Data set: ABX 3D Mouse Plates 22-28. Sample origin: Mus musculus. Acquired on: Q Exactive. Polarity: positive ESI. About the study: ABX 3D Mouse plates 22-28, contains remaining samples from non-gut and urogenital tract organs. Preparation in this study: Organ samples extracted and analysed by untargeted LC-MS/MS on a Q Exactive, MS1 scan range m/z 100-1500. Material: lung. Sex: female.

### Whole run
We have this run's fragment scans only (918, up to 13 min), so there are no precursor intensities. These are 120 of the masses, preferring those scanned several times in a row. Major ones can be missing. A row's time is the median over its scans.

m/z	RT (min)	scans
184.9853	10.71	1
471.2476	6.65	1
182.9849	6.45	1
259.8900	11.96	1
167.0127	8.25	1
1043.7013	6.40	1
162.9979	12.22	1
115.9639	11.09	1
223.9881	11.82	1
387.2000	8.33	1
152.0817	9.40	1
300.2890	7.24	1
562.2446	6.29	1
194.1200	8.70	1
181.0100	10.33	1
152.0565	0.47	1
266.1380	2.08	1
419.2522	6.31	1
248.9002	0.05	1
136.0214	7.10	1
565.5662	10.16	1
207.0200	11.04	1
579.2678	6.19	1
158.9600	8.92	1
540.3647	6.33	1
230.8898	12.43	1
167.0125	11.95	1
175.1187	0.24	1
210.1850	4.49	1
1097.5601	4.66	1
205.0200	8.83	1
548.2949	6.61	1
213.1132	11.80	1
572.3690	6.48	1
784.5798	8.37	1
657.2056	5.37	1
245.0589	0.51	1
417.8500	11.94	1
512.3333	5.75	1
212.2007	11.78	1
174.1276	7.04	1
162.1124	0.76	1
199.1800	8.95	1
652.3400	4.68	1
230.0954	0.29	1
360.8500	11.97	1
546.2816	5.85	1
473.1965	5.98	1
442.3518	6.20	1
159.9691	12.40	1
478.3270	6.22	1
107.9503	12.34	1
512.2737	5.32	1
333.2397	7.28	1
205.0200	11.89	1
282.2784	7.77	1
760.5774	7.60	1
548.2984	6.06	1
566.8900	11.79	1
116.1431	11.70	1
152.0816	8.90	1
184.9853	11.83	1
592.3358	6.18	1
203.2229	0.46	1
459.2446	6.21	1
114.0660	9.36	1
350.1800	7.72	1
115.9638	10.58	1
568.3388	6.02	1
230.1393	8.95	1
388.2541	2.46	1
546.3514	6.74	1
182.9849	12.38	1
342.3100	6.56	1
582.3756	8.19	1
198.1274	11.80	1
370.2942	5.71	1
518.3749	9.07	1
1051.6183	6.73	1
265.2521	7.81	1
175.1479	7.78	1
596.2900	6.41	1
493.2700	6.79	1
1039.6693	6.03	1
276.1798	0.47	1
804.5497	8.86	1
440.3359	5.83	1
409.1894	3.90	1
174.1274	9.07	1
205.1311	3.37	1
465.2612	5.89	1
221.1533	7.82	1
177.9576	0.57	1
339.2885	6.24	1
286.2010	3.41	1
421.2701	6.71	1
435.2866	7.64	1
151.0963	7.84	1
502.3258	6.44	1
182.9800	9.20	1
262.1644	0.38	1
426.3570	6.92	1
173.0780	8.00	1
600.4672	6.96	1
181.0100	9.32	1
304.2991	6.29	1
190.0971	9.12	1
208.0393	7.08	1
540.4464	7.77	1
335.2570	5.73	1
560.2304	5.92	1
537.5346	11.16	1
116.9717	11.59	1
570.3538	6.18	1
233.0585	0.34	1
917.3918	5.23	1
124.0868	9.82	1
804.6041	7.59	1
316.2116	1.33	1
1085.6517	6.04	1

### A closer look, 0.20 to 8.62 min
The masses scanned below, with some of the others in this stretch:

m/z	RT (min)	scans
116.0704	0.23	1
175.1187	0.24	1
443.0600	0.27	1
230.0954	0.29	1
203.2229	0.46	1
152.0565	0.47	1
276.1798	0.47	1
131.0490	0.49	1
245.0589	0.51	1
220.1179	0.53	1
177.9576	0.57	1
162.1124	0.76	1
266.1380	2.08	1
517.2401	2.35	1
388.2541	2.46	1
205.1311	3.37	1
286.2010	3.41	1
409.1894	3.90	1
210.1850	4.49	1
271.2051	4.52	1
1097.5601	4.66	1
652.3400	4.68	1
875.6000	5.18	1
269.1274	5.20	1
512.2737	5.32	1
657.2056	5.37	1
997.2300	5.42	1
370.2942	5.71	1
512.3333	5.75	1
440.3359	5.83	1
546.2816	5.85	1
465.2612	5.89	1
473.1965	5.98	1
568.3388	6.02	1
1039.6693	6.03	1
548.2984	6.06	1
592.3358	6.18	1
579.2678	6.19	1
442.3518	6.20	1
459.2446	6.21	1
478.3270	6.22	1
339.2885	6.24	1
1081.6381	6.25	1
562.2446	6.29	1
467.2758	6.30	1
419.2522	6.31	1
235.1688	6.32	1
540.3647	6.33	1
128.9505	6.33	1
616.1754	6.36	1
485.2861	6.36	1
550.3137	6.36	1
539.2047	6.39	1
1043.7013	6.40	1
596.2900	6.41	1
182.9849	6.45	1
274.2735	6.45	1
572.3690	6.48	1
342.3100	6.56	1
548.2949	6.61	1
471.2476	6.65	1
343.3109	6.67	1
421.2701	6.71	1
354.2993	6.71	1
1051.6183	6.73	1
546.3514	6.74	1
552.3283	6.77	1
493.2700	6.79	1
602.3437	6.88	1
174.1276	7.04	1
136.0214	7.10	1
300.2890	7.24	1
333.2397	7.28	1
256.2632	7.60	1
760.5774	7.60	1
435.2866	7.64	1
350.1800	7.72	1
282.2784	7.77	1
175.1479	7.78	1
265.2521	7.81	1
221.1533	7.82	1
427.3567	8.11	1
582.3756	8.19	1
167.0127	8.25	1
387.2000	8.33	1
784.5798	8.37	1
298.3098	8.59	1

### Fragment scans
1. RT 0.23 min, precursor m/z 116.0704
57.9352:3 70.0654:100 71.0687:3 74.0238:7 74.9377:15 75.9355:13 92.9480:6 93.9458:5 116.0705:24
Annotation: Ion formula C5H10NO2+; adduct and structure open. May be an in-source fragment.
Fragment ions: m/z 70.0654 C4H8N+ | m/z 74.0238 C2H4NO2+ | m/z 116.0705 C5H10NO2+ (precursor)

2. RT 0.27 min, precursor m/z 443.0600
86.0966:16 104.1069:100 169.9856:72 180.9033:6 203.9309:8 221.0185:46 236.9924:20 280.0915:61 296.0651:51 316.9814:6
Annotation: Low-mass fragments fit 104.1069 C5H14NO+, 86.0966 C5H12N+. Often a marker: 104.1069 (choline), 86.0966 (leucine or isoleucine immonium); isomers are possible. No formula scored well. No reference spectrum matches.

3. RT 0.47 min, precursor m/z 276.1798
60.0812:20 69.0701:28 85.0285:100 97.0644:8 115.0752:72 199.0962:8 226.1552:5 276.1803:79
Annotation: Fragments are those of a acylcarnitine. Mass fits CAR 6:0;O, C13H25NO5, as [M+H]+.
Fragment ions: m/z 60.0812 C3H10N+ | m/z 69.0701 C5H9+ | m/z 85.0285 C4H5O2+ | m/z 97.0644 C6H9O+ | m/z 115.0752 C6H11O2+ | m/z 199.0962 C10H15O4+ | m/z 276.1803 C13H26NO5+ (precursor)

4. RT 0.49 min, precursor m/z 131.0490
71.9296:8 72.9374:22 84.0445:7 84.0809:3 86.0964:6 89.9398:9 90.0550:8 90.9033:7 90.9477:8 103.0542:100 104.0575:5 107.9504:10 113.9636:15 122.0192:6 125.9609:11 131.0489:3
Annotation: Ion formula C9H7O+; adduct and structure open.
Fragment ions: m/z 103.0542 C8H7+ | m/z 131.0489 C9H7O+ (precursor)
Ranked candidates for C9H8O2 [M+H-H2O]+: Cinnamic acid, O=C(O)C=Cc1ccccc1 (14%) | none of these (86%)

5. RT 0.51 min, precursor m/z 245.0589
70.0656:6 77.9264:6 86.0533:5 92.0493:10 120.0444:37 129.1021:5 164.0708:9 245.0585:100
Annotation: Likely formula C9H12N2O4S ([M+H]+, ion C9H13N2O4S+).
Fragment ions: m/z 70.0656 C4H8N+ | m/z 92.0493 C6H6N+ | m/z 120.0444 C7H6NO+ | m/z 129.1021 C6H13N2O+ | m/z 164.0708 C9H10NO2+ | m/z 245.0585 C9H13N2O4S+ (precursor)
Ranked candidates for C9H12N2O4S [M+H]+: O=C(Cc1cccnc1)NCCS(=O)(=O)O (in silico) (15%) | 2-[(4-aminobenzoyl)amino]ethanesulfonic acid, Nc1ccc(C(=O)NCCS(=O)(=O)O)cc1 (5%) | Cc1ccc(C(=O)NCCS(=O)(=O)O)cn1 (in silico) (3%) | none of these (77%)

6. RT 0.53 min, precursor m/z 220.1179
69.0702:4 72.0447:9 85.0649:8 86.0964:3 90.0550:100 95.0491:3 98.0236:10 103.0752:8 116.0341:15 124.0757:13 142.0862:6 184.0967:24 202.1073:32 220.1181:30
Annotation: [M+H]+, C9H17NO5, C(O)C(C)(C)C(O)C(=O)NCCC(=O)O, pantothenic acid [level 2].
Fragment ions: m/z 69.0702 C5H9+ | m/z 72.0447 C3H6NO+ | m/z 85.0649 C5H9O+ | m/z 86.0964 C5H12N+ | m/z 90.0550 C3H8NO2+ | m/z 95.0491 C6H7O+ | m/z 98.0236 C4H4NO2+ | m/z 103.0752 C5H11O2+ from *C(O)C(C)(C)CO | m/z 116.0341 C4H6NO3+ from *C(=O)NCCC(=O)O | m/z 124.0757 C7H10NO+ | m/z 142.0862 C7H12NO2+ | m/z 184.0967 C9H14NO3+ | m/z 202.1073 C9H16NO4+ | m/z 220.1181 C9H18NO5+ (precursor)

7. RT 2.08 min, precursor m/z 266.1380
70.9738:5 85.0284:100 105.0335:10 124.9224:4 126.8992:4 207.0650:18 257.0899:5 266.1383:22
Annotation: Ion formula C14H20NO4+; adduct and structure open.
Fragment ions: m/z 85.0284 C4H5O2+ | m/z 105.0335 C7H5O+ | m/z 207.0650 C11H11O4+ | m/z 266.1383 C14H20NO4+ (precursor)

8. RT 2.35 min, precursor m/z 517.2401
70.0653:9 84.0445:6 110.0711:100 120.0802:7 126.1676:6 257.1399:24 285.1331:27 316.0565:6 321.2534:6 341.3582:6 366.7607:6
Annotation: Likely formula C24H32N6O7 ([M+H]+, ion C24H33N6O7+).
Fragment ions: m/z 70.0653 C4H8N+ | m/z 84.0445 C4H6NO+ | m/z 110.0711 C5H8N3+ | m/z 120.0802 C8H10N+ | m/z 257.1399 C14H17N4O+ | m/z 285.1331 C14H21O6+ | m/z 316.0565 C14H10N3O6+
Ranked candidates for C24H32N6O7 [M+H]+: CC(C)C(NC(=O)C(Cc1ccccc1)NC(=O)C(N)Cc1cnc[nH]1)C(=O)NC(CC(=O)O)C(=O)O (in silico) (10%) | CC(C)C(NC(=O)C(CC(=O)O)NC(=O)C(Cc1ccccc1)NC(=O)C(N)Cc1cnc[nH]1)C(=O)O (in silico) (8%) | none of these (82%)

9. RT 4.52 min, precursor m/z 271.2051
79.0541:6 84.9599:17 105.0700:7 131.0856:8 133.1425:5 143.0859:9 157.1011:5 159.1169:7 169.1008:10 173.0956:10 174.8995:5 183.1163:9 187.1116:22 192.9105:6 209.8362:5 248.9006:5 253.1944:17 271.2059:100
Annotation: Ion formula C19H27O+; adduct and structure open.
Fragment ions: m/z 79.0541 C6H7+ | m/z 105.0700 C8H9+ | m/z 131.0856 C10H11+ | m/z 143.0859 C11H11+ | m/z 157.1011 C12H13+ | m/z 159.1169 C12H15+ | m/z 169.1008 C13H13+ | m/z 173.0956 C12H13O+ | m/z 183.1163 C14H15+ | m/z 187.1116 C13H15O+ | m/z 253.1944 C19H25+ | m/z 271.2059 C19H27O+ (precursor)

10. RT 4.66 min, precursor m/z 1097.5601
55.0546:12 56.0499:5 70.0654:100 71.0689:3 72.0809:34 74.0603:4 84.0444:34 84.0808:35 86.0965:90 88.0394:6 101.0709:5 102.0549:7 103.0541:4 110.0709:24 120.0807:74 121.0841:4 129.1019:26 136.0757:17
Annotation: Low-mass fragments fit 136.0757 C8H10NO+, 129.1019 C6H13N2O+, 120.0807 C8H10N+, 110.0709 C5H8N3+, 102.0549 C4H8NO2+, 101.0709 C4H9N2O+, 88.0394 C3H6NO2+, 86.0965 C5H12N+, 84.0808 C5H10N+, 84.0444 C4H6NO+, 72.0809 C4H10N+, 70.0654 C4H8N+, 55.0546 C4H7+. Often a marker: 136.0757 (tyrosine immonium), 120.0807 (phenylalanine immonium), 110.0709 (histidine immonium); isomers are possible. No formula scored well. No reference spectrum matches.

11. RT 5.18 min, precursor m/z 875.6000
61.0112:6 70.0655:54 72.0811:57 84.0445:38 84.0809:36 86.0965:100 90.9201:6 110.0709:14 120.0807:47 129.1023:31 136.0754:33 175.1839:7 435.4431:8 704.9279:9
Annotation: Low-mass fragments fit 136.0754 C8H10NO+, 129.1023 C6H13N2O+, 120.0807 C8H10N+, 110.0709 C5H8N3+, 86.0965 C5H12N+, 84.0809 C5H10N+, 84.0445 C4H6NO+, 72.0811 C4H10N+, 70.0655 C4H8N+. Often a marker: 136.0754 (tyrosine immonium), 120.0807 (phenylalanine immonium), 86.0965 (leucine or isoleucine immonium); isomers are possible. No formula scored well. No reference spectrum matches.

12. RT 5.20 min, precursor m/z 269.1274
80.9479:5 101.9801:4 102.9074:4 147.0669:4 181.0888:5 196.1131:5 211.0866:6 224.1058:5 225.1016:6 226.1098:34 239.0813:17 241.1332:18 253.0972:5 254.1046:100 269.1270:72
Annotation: Likely formula C16H16N2O2 ([M+H]+, ion C16H17N2O2+).
Fragment ions: m/z 211.0866 C13H11N2O+ | m/z 225.1016 C14H13N2O+ | m/z 226.1098 C14H14N2O+• | m/z 239.0813 C14H11N2O2+ | m/z 241.1332 C15H17N2O+ | m/z 253.0972 C15H13N2O2+ | m/z 254.1046 C15H14N2O2+• | m/z 269.1270 C16H17N2O2+ (precursor)
Ranked candidates for C16H16N2O2 [M+H]+: C=C1C=C(C)c2cc3c(C)cc(O)nc3c(O)c2N1C (9%) | CC1=CC(C)N2C(=O)C3=C4C(C)=CC(C)N4C(=O)C3=C12 (8%) | CC1=C(C)CC2=C(C1)C(=O)c1nc(C)c(C)nc1C2=O (8%) | CC1(C)C(=O)Nc2cc3c4c([nH]c3cc21)C(=O)CCC4 (in silico) (3%) | none of these (72%)

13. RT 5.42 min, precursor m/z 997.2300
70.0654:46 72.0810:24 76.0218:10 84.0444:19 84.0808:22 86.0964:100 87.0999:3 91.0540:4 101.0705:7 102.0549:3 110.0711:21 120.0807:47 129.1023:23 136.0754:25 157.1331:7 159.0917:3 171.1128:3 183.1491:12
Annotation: Low-mass fragments fit 157.1331 C8H17N2O+, 136.0754 C8H10NO+, 129.1023 C6H13N2O+, 120.0807 C8H10N+, 110.0711 C5H8N3+, 101.0705 C4H9N2O+, 86.0964 C5H12N+, 84.0808 C5H10N+, 84.0444 C4H6NO+, 72.0810 C4H10N+, 70.0654 C4H8N+. Often a marker: 136.0754 (tyrosine immonium), 120.0807 (phenylalanine immonium), 110.0711 (histidine immonium); isomers are possible. No formula scored well. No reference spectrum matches.

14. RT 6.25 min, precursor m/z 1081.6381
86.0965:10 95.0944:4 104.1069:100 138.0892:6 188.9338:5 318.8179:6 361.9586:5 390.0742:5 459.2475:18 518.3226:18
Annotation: Low-mass fragments fit 104.1069 C5H14NO+, 86.0965 C5H12N+. Often a marker: 104.1069 (choline); isomers are possible. No formula scored well. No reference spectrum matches.

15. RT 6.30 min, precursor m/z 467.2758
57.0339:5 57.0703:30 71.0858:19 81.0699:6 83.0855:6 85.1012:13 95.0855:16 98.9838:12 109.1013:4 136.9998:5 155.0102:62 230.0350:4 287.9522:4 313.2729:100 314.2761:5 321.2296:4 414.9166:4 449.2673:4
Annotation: Best ion formula, uncertain: C22H44O8P+.
Fragment ions: m/z 57.0339 C3H5O+ | m/z 57.0703 C4H9+ | m/z 71.0858 C5H11+ | m/z 81.0699 C6H9+ | m/z 83.0855 C6H11+ | m/z 85.1012 C6H13+ | m/z 95.0855 C7H11+ | m/z 98.9838 H4O4P+ | m/z 136.9998 C3H6O4P+ | m/z 155.0102 C3H8O5P+ | m/z 313.2729 C19H37O3+ | m/z 449.2673 C22H42O7P+

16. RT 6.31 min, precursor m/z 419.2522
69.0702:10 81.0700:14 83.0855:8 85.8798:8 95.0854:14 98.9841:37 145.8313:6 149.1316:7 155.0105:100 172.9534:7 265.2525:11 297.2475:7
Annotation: Tentative formulas, best first: C19H41NaO6P+, score 0.71. The first would be C19H41O6P as [M+Na]+. Under C19H41NaO6P+: fragment formulas: 265.2525 C18H33O+, 149.1316 C11H17+, 95.0854 C7H11+, 83.0855 C6H11+, 81.0700 C6H9+, 69.0702 C5H9+. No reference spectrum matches.

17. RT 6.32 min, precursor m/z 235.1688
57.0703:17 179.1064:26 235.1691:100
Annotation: Tentatively 3,5-Ditert-butyl-4-hydroxybenzaldehyde, CC(C)(C)c1cc(C=O)cc(C(C)(C)C)c1O (C15H22O2, [M+H]+).
Fragment ions: m/z 57.0703 C4H9+ | m/z 179.1064 C11H15O2+ | m/z 235.1691 C15H23O2+ (precursor)
Ranked candidates for C15H22O2 [M+H]+: 3,5-Ditert-butyl-4-hydroxybenzaldehyde, CC(C)(C)c1cc(C=O)cc(C(C)(C)C)c1O (69%) | 3,5-Di-tert-butylsalicylaldehyde, CC(C)(C)c1cc(C=O)c(O)c(C(C)(C)C)c1 (19%) | 3,5-Di-tert-butylbenzoic acid, CC(C)(C)c1cc(C(=O)O)cc(C(C)(C)C)c1 (3%) | none of these (9%)

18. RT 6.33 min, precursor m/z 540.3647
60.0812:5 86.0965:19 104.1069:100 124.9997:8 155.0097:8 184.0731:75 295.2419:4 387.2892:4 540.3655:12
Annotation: Likely formula C26H54NO8P ([M+H]+, ion C26H55NO8P+).
Fragment ions: m/z 60.0812 C3H10N+ | m/z 86.0965 C5H12N+ | m/z 104.1069 C5H14NO+ | m/z 124.9997 C2H6O4P+ | m/z 155.0097 C3H8O5P+ | m/z 184.0731 C5H15NO4P+ | m/z 540.3655 C26H55NO8P+ (precursor)

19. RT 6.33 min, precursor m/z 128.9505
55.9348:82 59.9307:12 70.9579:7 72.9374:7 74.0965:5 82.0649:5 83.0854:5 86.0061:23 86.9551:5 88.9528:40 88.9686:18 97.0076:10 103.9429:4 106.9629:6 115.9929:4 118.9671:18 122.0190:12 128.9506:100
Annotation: Reads as inorganic or metal-containing ion.

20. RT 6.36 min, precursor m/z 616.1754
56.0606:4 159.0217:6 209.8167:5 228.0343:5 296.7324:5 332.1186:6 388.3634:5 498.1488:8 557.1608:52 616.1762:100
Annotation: Level 4: C27H24F3N7O7 | [M+H]+.
Fragment ions: m/z 557.1608 C25H23F2N6O7+ | m/z 616.1762 C27H25F3N7O7+ (precursor)

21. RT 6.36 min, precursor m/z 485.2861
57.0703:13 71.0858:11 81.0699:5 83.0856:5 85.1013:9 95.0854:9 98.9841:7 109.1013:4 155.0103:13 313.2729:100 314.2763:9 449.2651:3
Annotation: A weak lead: LPG 16:0, C22H45O9P, [M+H]+.
Fragment ions: m/z 57.0703 C4H9+ | m/z 71.0858 C5H11+ | m/z 81.0699 C6H9+ | m/z 83.0856 C6H11+ | m/z 85.1013 C6H13+ | m/z 95.0854 C7H11+ | m/z 98.9841 H4O4P+ | m/z 155.0103 C3H8O5P+ | m/z 313.2729 C19H37O3+

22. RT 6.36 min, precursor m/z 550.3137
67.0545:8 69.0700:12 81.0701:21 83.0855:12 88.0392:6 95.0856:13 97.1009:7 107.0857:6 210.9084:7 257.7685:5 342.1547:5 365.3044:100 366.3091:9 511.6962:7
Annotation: Ion formula C26H49NO9P+; adduct and structure open. A better scan would help confirm this.
Fragment ions: m/z 67.0545 C5H7+ | m/z 69.0700 C5H9+ | m/z 81.0701 C6H9+ | m/z 83.0855 C6H11+ | m/z 88.0392 C3H6NO2+ | m/z 95.0856 C7H11+ | m/z 97.1009 C7H13+ | m/z 107.0857 C8H11+ | m/z 365.3044 C23H41O3+

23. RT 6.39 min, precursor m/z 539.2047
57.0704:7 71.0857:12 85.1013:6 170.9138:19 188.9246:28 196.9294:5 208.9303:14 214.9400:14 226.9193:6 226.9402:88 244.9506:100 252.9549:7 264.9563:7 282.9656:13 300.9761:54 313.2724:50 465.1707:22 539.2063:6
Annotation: Low-mass fragments fit 85.1013 C6H13+, 71.0857 C5H11+, 57.0704 C4H9+. No formula scored well. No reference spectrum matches.

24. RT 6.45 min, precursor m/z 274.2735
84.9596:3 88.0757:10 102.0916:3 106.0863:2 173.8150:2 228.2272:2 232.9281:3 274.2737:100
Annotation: Ion formula C16H36NO2+; adduct and structure open.
Fragment ions: m/z 88.0757 C4H10NO+ | m/z 102.0916 C5H12NO+ | m/z 106.0863 C4H12NO2+ | m/z 274.2737 C16H36NO2+ (precursor)

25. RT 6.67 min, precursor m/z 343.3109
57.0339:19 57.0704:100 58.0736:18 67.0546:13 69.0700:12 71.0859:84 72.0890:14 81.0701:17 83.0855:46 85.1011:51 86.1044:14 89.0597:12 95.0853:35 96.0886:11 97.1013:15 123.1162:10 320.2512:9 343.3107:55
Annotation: Best ion formula, uncertain: C21H44OP+. May be an in-source fragment.

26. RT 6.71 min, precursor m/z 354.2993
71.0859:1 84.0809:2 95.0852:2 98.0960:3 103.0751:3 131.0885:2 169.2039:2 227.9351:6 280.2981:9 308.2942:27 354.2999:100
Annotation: Likely formula C21H39NO3 ([M+H]+, ion C21H40NO3+).
Fragment ions: m/z 71.0859 C5H11+ | m/z 84.0809 C5H10N+ | m/z 95.0852 C7H11+ | m/z 98.0960 C6H12N+ | m/z 103.0751 C5H11O2+ | m/z 308.2942 C20H38NO+ | m/z 354.2999 C21H40NO3+ (precursor)

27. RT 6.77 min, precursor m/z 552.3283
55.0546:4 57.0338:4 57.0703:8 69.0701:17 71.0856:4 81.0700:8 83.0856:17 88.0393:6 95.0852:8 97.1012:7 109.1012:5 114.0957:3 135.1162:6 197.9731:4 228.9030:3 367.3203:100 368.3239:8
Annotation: Ion formula C26H51NO9P+; adduct and structure open. Class: Glycerophospholipids.
Fragment ions: m/z 55.0546 C4H7+ | m/z 57.0703 C4H9+ | m/z 69.0701 C5H9+ | m/z 81.0700 C6H9+ | m/z 83.0856 C6H11+ | m/z 88.0393 C3H6NO2+ | m/z 95.0852 C7H11+ | m/z 97.1012 C7H13+ | m/z 109.1012 C8H13+ | m/z 135.1162 C10H15+ | m/z 367.3203 C23H43O3+

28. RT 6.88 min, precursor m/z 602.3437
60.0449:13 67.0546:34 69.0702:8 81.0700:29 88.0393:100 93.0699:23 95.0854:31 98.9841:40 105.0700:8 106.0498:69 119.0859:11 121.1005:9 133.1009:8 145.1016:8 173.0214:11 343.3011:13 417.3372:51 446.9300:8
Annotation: A weak lead: LPS 24:4, C30H52NO9P, [M+H]+.
Fragment ions: m/z 60.0449 C2H6NO+ | m/z 67.0546 C5H7+ | m/z 69.0702 C5H9+ | m/z 81.0700 C6H9+ | m/z 88.0393 C3H6NO2+ | m/z 93.0699 C7H9+ | m/z 95.0854 C7H11+ | m/z 98.9841 H4O4P+ | m/z 105.0700 C8H9+ | m/z 106.0498 C3H8NO3+ | m/z 119.0859 C9H11+ | m/z 121.1005 C9H13+ | m/z 133.1009 C10H13+ | m/z 145.1016 C11H13+ | m/z 173.0214 C3H10O6P+ | m/z 417.3372 C27H45O3+

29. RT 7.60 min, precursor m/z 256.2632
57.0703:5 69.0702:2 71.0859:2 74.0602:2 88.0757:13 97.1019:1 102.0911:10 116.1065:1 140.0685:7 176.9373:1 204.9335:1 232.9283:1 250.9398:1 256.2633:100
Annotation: Palmitamide, CCCCCCCCCCCCCCCC(N)=O or a close isomer (C16H33NO, [M+H]+).
Fragment ions: m/z 57.0703 C4H9+ | m/z 69.0702 C5H9+ | m/z 71.0859 C5H11+ | m/z 74.0602 C3H8NO+ | m/z 88.0757 C4H10NO+ | m/z 97.1019 C7H13+ | m/z 102.0911 C5H12NO+ | m/z 116.1065 C6H14NO+ | m/z 256.2633 C16H34NO+ (precursor)

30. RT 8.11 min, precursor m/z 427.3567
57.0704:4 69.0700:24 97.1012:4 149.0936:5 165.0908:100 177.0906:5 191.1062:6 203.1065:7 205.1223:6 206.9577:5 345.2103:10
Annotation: Ion formula C29H47O2+; adduct and structure open. Class: Prenol lipids.
Fragment ions: m/z 57.0704 C4H9+ | m/z 69.0700 C5H9+ | m/z 97.1012 C7H13+ | m/z 165.0908 C10H13O2+ | m/z 177.0906 C11H13O2+ | m/z 191.1062 C12H15O2+ | m/z 203.1065 C13H15O2+ | m/z 205.1223 C13H17O2+

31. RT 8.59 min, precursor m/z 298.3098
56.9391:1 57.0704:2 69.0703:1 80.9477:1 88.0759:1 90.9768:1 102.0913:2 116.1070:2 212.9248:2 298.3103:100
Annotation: Likely formula C19H39NO ([M+H]+, ion C19H40NO+).
Fragment ions: m/z 57.0704 C4H9+ | m/z 69.0703 C5H9+ | m/z 88.0759 C4H10NO+ | m/z 102.0913 C5H12NO+ | m/z 116.1070 C6H14NO+ | m/z 298.3103 C19H40NO+ (precursor)
Ranked candidates for C19H39NO [M+H]+: nonadecanamide, CCCCCCCCCCCCCCCCCCC(N)=O (25%) | none of these (75%)

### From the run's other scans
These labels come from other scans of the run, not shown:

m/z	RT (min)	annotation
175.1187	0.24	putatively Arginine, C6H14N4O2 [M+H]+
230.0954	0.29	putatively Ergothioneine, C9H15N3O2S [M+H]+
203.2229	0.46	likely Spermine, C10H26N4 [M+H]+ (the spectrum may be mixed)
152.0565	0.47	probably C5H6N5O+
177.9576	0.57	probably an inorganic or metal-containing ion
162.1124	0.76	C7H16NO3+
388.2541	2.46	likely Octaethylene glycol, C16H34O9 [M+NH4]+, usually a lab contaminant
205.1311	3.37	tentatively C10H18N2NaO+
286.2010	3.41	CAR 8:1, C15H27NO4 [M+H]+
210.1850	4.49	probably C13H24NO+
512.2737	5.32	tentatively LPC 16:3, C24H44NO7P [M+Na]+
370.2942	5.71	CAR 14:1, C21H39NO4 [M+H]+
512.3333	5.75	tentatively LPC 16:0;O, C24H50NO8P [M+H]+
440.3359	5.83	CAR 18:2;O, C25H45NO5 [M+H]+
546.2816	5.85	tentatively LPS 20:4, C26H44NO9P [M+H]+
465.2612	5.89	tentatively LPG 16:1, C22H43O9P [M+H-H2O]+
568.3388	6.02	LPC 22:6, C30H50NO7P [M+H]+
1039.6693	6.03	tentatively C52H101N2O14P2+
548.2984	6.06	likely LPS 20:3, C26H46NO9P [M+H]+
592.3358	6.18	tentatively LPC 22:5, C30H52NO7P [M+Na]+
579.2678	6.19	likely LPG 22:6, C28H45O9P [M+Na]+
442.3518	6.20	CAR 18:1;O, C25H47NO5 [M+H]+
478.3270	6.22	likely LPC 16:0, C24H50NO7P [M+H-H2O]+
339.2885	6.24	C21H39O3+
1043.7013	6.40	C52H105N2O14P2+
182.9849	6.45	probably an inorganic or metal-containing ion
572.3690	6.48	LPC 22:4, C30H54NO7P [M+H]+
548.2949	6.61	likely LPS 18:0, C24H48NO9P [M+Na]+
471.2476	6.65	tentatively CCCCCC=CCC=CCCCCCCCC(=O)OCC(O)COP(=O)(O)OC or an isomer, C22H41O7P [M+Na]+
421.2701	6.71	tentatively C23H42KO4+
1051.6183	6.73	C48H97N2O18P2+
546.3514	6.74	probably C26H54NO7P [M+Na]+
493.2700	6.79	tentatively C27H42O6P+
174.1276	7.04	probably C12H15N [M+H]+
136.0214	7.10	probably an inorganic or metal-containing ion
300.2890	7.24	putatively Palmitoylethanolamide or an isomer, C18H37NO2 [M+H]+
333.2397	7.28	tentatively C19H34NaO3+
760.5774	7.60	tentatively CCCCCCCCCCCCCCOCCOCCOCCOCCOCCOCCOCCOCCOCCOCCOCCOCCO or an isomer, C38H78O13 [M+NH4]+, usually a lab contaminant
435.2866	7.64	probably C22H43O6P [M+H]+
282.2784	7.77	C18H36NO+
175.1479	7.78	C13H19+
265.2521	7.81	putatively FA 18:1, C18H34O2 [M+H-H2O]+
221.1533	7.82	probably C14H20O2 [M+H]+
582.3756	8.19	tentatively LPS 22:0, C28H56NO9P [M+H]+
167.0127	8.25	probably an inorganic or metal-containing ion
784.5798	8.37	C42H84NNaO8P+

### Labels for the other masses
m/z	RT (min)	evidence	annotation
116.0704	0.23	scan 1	C5H10NO2+
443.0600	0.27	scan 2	no label
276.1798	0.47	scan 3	CAR 6:0;O, C13H25NO5 [M+H]+
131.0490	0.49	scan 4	C9H7O+
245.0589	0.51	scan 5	probably C9H12N2O4S [M+H]+
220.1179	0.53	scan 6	putatively pantothenic acid, C9H17NO5 [M+H]+
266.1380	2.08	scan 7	C14H20NO4+
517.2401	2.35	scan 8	probably C24H32N6O7 [M+H]+
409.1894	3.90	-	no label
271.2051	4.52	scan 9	C19H27O+
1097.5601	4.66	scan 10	no label
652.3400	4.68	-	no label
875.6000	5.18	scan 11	no label
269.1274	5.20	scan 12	probably C16H16N2O2 [M+H]+
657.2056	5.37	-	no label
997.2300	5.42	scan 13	no label
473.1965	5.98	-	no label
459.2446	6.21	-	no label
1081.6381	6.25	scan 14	no label
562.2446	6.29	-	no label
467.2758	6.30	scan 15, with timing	probably [M+H-H2O]+ of the molecule that gives 485.2861 (tentatively LPG 16:0)
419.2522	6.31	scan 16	no label
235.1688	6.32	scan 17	tentatively 3,5-Ditert-butyl-4-hydroxybenzaldehyde, C15H22O2 [M+H]+, usually a lab contaminant
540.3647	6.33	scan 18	probably C26H54NO8P [M+H]+
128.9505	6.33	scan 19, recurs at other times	probably an inorganic or metal-containing ion (perhaps background, or a peak's tail)
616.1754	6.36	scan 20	probably C27H24F3N7O7 [M+H]+
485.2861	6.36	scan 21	tentatively LPG 16:0, C22H45O9P [M+H]+
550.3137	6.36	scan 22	probably C26H49NO9P+
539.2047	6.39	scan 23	no label
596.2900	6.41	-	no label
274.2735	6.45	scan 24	C16H36NO2+
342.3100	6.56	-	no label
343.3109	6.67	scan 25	tentatively C21H44OP+
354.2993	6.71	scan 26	probably C21H39NO3 [M+H]+
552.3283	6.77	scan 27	C26H51NO9P+
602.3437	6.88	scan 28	tentatively LPS 24:4, C30H52NO9P [M+H]+
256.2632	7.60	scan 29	Palmitamide or an isomer, C16H33NO [M+H]+, usually a lab contaminant
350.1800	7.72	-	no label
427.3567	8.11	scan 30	C29H47O2+
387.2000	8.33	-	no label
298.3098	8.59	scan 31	probably C19H39NO [M+H]+

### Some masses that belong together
- At 6.36 min, 2 masses probably come from one molecule, tentatively LPG 16:0 (C22H45O9P): 485.2861 [M+H]+ and 467.2758 [M+H-H2O]+.